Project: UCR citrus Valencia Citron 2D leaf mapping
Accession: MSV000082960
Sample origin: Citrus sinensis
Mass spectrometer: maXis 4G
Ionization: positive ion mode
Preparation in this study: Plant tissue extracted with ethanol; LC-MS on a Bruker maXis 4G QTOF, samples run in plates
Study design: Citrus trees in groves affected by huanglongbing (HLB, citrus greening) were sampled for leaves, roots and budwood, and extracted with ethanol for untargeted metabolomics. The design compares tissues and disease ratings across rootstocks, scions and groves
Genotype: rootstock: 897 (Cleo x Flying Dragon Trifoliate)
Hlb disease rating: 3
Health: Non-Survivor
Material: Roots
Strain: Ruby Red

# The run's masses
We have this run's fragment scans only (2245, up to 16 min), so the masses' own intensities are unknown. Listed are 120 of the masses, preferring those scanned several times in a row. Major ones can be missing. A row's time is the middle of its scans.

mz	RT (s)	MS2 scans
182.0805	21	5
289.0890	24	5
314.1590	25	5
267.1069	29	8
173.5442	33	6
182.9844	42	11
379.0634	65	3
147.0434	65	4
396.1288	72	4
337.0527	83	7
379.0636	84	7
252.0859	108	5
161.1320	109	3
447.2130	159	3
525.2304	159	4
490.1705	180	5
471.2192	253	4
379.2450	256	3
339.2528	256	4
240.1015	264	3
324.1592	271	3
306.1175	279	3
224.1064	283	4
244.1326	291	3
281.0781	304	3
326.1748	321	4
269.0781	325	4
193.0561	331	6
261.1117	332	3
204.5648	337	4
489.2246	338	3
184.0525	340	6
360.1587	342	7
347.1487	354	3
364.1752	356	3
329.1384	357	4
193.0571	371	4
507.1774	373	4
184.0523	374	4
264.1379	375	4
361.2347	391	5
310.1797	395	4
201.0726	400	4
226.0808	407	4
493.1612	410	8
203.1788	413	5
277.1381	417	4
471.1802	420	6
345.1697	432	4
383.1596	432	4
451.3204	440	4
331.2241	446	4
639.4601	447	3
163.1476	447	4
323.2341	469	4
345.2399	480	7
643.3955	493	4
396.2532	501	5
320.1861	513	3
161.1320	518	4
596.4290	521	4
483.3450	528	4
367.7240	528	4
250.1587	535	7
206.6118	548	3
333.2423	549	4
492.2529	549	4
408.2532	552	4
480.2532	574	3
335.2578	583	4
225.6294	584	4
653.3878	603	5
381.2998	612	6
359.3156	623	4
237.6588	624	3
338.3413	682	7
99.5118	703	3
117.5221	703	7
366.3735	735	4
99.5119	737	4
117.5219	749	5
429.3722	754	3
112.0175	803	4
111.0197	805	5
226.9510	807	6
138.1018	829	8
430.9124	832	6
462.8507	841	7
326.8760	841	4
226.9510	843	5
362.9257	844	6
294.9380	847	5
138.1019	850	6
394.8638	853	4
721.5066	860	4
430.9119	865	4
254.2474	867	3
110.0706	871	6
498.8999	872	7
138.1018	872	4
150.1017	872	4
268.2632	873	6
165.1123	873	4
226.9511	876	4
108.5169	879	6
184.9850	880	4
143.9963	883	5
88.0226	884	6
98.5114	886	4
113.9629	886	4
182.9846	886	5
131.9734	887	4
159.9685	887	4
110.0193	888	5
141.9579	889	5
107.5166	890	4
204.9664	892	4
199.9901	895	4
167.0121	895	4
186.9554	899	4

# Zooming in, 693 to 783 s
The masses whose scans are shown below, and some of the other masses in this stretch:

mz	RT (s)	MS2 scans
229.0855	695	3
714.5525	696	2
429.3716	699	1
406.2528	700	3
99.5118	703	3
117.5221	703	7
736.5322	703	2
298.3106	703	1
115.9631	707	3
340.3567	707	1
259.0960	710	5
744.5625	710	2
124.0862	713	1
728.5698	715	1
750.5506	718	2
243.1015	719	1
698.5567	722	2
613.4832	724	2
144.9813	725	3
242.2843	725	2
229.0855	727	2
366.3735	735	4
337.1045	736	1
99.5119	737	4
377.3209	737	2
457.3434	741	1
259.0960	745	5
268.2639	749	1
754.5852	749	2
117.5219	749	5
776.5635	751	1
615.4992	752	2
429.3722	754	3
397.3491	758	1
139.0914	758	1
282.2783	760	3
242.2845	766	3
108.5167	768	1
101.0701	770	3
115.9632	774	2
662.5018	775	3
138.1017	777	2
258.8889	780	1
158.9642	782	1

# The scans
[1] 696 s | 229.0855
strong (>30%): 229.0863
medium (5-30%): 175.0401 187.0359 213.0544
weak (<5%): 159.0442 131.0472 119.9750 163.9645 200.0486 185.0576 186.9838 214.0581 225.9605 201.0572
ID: C14H13O3+; most likely C14H12O3 as [M+H]+. No structure assigned.

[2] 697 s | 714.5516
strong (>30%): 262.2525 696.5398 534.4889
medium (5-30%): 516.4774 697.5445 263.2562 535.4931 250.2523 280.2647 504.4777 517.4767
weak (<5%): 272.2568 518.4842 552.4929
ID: A weak lead: HexCer 34:2;O3, C40H75NO9, [M+H]+.
Peak assignments:
- 250.2523 = C17H32N+
- 262.2525 = C18H32N+
- 272.2568 = C16H34NO2+
- 280.2647 = C18H34NO+
- 504.4777 = C33H62NO2+
- 516.4774 = C34H62NO2+
- 534.4889 = C34H64NO3+
- 552.4929 = C34H66NO4+
- 696.5398 = C40H74NO8+ loss of H2O

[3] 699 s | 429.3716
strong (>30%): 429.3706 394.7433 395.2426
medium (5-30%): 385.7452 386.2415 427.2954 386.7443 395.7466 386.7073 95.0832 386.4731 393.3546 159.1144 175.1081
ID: Tentative composition C29H49O2+. A better scan would help confirm this. Much of the strong signal is not assigned to this ion.

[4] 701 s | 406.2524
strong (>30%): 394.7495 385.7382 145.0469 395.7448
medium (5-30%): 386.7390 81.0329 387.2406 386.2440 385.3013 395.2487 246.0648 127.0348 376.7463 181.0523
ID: Precursor loses HF to 386.2440.

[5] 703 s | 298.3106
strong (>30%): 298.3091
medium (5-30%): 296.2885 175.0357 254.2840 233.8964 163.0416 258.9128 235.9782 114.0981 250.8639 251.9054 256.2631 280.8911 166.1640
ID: Tentative composition C19H40NO+. A better scan would help confirm this.

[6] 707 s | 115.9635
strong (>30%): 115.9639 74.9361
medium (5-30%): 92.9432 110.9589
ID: Likely inorganic or metal-containing ion.

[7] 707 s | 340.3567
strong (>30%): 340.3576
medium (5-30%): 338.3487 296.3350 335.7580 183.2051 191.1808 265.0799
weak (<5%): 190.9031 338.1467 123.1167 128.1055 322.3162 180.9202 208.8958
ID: Tentative composition C22H46NO+. A better scan would help confirm this.

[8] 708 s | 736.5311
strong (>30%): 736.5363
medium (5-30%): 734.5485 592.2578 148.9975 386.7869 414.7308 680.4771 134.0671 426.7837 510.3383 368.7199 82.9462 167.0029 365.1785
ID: Tentative composition C40H75NNaO9+. Another ion of the same compound would help confirm this.

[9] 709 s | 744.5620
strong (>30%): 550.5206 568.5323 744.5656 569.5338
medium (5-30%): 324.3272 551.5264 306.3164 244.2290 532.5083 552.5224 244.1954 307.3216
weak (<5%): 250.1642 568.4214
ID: C41H78NO10+; most likely C41H77NO10 as [M+H]+. No structure assigned.
Peak assignments:
- 250.1642 = C11H24NO5+
- 306.3164 = C21H40N+
- 324.3272 = C21H42NO+
- 532.5083 = C35H66NO2+
- 550.5206 = C35H68NO3+
- 568.4214 = C32H58NO7+
- 568.5323 = C35H70NO4+
- 744.5656 = C41H78NO10+ (precursor)

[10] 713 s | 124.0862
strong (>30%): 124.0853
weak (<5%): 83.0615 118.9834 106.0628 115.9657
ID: Ion formula C6H10N3+; adduct and structure open. A better scan would help confirm this.

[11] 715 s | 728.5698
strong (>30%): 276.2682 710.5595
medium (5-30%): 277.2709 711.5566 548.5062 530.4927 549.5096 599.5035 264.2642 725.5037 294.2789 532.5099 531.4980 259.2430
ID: [M+H]+ of HexCer 35:2;O3, C41H77NO9.
Peak assignments:
- 259.2430 = C19H31+
- 276.2682 = C19H34N+
- 294.2789 = C19H36NO+
- 530.4927 = C35H64NO2+
- 531.4980 = C32H67O5+
- 532.5099 = C35H66NO2+
- 548.5062 = C35H66NO3+
- 599.5035 = C39H67O4+
- 710.5595 = C41H76NO8+ loss of H2O

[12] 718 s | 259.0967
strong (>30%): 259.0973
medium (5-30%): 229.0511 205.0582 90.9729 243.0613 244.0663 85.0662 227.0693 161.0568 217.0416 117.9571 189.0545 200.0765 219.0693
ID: Tentative composition C15H15O4+.

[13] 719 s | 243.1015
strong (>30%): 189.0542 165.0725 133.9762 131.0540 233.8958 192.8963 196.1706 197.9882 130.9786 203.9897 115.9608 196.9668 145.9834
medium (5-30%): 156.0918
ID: Tentative composition C15H15O3+.

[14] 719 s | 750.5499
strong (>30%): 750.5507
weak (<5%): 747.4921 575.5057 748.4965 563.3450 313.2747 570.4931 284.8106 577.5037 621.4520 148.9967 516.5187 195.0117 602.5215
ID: Elutes with scan 11, and together they fit one molecule, C41H77NO9, as [M+H]+ there and [M+Na]+ here. The ion is then C41H77NNaO9+.

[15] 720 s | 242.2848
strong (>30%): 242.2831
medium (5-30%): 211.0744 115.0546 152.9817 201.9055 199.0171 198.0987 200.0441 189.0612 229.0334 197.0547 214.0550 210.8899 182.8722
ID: Tentative composition C16H36N+. A better scan would help confirm this.

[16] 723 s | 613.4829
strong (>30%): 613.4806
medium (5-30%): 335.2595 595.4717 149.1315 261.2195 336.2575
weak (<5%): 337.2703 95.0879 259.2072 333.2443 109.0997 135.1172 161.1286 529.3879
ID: C39H65O5+; most likely C39H64O5 as [M+H]+. No structure assigned.
Peak assignments:
- 109.0997 = C8H13+
- 135.1172 = C10H15+
- 149.1315 = C11H17+
- 259.2072 = C18H27O+
- 261.2195 = C18H29O+
- 333.2443 = C21H33O3+
- 335.2595 = C21H35O3+
- 337.2703 = C21H37O3+
- 529.3879 = C33H53O5+ loss of C6H12
- 595.4717 = C39H63O4+ loss of H2O
- 613.4806 = C39H65O5+ (precursor)

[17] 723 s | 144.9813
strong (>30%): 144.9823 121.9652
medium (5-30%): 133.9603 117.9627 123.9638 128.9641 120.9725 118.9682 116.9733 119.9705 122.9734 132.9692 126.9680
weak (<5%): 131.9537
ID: Tentative composition C2H7ClO3P+. A better scan would help confirm this. Much of the strong signal is not assigned to this ion.

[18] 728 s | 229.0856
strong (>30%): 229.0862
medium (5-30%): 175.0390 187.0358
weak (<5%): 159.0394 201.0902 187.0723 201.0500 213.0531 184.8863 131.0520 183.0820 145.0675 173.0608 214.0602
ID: Ion formula C14H13O3+; adduct and structure open.

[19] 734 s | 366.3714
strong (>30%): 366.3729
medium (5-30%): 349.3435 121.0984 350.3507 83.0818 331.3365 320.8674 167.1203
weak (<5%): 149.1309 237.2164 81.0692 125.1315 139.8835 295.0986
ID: Tentative composition C24H48NO+. A better scan would help confirm this.

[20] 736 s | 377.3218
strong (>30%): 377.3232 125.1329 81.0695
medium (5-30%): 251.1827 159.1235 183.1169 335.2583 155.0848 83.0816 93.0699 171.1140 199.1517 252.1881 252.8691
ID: Low-mass fragments fit 125.1329 C9H17+, 93.0699 C7H9+, 81.0695 C6H9+.

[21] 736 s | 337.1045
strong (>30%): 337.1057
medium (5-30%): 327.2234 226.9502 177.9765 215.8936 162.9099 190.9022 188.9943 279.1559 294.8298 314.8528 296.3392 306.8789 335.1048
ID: Tentative composition C18H18NaO5+. A better scan would help confirm this.

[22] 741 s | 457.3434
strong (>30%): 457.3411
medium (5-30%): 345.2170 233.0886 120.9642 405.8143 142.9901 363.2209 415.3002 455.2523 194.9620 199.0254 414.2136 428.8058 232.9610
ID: Tentatively Tris(2-ethylhexyl)phosphate, CCCCC(CC)COP(=O)(OCC(CC)CCCC)OCC(CC)CCCC (C24H51O4P, [M+Na]+).

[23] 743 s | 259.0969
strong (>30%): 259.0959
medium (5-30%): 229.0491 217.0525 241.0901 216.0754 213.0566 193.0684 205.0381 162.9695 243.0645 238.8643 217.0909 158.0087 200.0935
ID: Tentative composition C15H15O4+.

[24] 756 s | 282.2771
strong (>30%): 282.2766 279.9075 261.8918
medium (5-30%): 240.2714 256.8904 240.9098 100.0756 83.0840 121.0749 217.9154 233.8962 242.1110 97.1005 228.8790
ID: Tentative composition C18H36NO+. A better scan would help confirm this.

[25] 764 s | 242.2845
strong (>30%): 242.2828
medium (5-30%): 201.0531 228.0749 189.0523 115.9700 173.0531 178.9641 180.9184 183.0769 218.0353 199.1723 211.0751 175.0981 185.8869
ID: Tentative composition C16H36N+. Much of the strong signal is not assigned to this ion.

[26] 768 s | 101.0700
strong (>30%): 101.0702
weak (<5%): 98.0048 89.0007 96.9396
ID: Ion formula C4H9N2O+; adduct and structure open. A better scan would help confirm this.

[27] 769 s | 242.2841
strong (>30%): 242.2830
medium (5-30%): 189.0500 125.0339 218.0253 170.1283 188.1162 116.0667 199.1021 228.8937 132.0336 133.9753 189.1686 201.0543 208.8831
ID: Tentative composition C16H36N+.

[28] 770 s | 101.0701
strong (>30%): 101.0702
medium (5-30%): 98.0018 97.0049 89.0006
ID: Tentative composition C4H9N2O+. A better scan would help confirm this.

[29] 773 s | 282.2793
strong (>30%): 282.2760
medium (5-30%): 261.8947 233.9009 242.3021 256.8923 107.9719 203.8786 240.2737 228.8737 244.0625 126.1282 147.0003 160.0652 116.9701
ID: Tentative composition C18H36NO+. A better scan would help confirm this. Much of the strong signal is not assigned to this ion.

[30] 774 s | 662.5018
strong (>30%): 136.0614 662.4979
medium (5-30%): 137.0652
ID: Tentative composition C40H64N5O3+.
Peak assignments:
- 136.0614 = C5H6N5+
- 662.4979 = C40H64N5O3+ (precursor)

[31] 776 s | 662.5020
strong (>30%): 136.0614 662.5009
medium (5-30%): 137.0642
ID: Tentative composition C40H64N5O3+.
Chance of each structure for C40H63N5O3 [M+H]+:
- adenosylhopane, CC(CCC1OC(n2cnc3c(N)ncnc32)C(O)C1O)C1CCC2(C)C1CCC1(C)C2CCC2C3(C)CCCC(C)(C)C3CCC21C 0.37
- CC(CCC1OC(n2cnc3c(N)ncnc32)C(O)C1O)C1CC2CCC3(C)C(CCC4C5(C)CCCC(C)(C)C5CCC43C)C2(C)C1 0.04
- other 0.59
Peak assignments:
- 136.0614 = C5H6N5+
- 662.5009 = C40H64N5O3+ (precursor)

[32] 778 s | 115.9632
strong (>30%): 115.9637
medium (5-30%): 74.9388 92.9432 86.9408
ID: Likely inorganic or metal-containing ion. A better scan would help confirm this.

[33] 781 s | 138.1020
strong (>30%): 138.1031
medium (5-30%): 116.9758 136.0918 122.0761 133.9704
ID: Ion formula C7H12N3+; adduct and structure open. A better scan would help confirm this.

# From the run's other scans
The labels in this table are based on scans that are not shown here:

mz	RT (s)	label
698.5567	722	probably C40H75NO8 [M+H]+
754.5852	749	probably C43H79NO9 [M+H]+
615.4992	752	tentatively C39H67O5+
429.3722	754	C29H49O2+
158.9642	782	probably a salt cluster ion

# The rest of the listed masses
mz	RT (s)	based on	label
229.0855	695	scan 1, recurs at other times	probably C14H12O3 [M+H]+ (perhaps background, or a peak's tail)
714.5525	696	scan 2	tentatively HexCer 34:2;O3, C40H75NO9 [M+H]+
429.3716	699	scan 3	tentatively C29H49O2+ (the spectrum may be mixed)
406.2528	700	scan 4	unlabelled
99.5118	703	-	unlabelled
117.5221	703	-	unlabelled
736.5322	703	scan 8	tentatively C40H75NNaO9+
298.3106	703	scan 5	tentatively C19H40NO+
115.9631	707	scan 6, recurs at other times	probably an inorganic or metal-containing ion (perhaps background, or a peak's tail)
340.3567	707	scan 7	tentatively C22H46NO+
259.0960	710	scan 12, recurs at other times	tentatively C15H15O4+ (perhaps background, or a peak's tail)
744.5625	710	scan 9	probably C41H77NO10 [M+H]+
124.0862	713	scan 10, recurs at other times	probably C6H10N3+ (perhaps background, or a peak's tail)
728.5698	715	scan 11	HexCer 35:2;O3, C41H77NO9 [M+H]+
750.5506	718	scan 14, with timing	probably [M+Na]+ of the molecule that gives 728.5698 (HexCer 35:2;O3)
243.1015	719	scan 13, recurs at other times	tentatively C15H15O3+ (perhaps background, or a peak's tail)
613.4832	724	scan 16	probably C39H64O5 [M+H]+
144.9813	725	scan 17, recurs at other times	tentatively C2H7ClO3P+ (the spectrum may be mixed) (perhaps background, or a peak's tail)
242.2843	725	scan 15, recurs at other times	tentatively C16H36N+ (perhaps background, or a peak's tail)
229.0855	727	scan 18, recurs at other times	probably C14H13O3+ (perhaps background, or a peak's tail)
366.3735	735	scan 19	tentatively C24H48NO+
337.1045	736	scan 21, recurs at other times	tentatively C18H18NaO5+ (perhaps background, or a peak's tail)
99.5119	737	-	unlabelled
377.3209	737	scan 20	unlabelled
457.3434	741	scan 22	tentatively Tris(2-ethylhexyl)phosphate, C24H51O4P [M+Na]+, usually a lab contaminant
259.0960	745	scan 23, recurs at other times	tentatively C15H15O4+ (perhaps background, or a peak's tail)
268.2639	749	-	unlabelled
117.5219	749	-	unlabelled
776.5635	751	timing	probably [M+Na]+ of the molecule that gives 754.5852 (C43H79NO9)
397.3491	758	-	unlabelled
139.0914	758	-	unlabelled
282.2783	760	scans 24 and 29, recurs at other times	tentatively C18H36NO+ (perhaps background, or a peak's tail)
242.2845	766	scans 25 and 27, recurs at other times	tentatively C16H36N+ (the spectrum may be mixed) (perhaps background, or a peak's tail)
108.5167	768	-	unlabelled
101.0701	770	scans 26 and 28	probably C4H9N2O+
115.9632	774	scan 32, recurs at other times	probably an inorganic or metal-containing ion (perhaps background, or a peak's tail)
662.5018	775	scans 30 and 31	tentatively C40H64N5O3+
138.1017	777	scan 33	probably C7H12N3+
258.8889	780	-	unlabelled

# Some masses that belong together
- At 715 s, 2 masses probably come from one molecule, HexCer 35:2;O3 (C41H77NO9): 728.5698 [M+H]+ and 750.5506 [M+Na]+.
- At 749 s, 2 masses probably come from one molecule, C43H79NO9: 754.5852 [M+H]+ and 776.5635 [M+Na]+.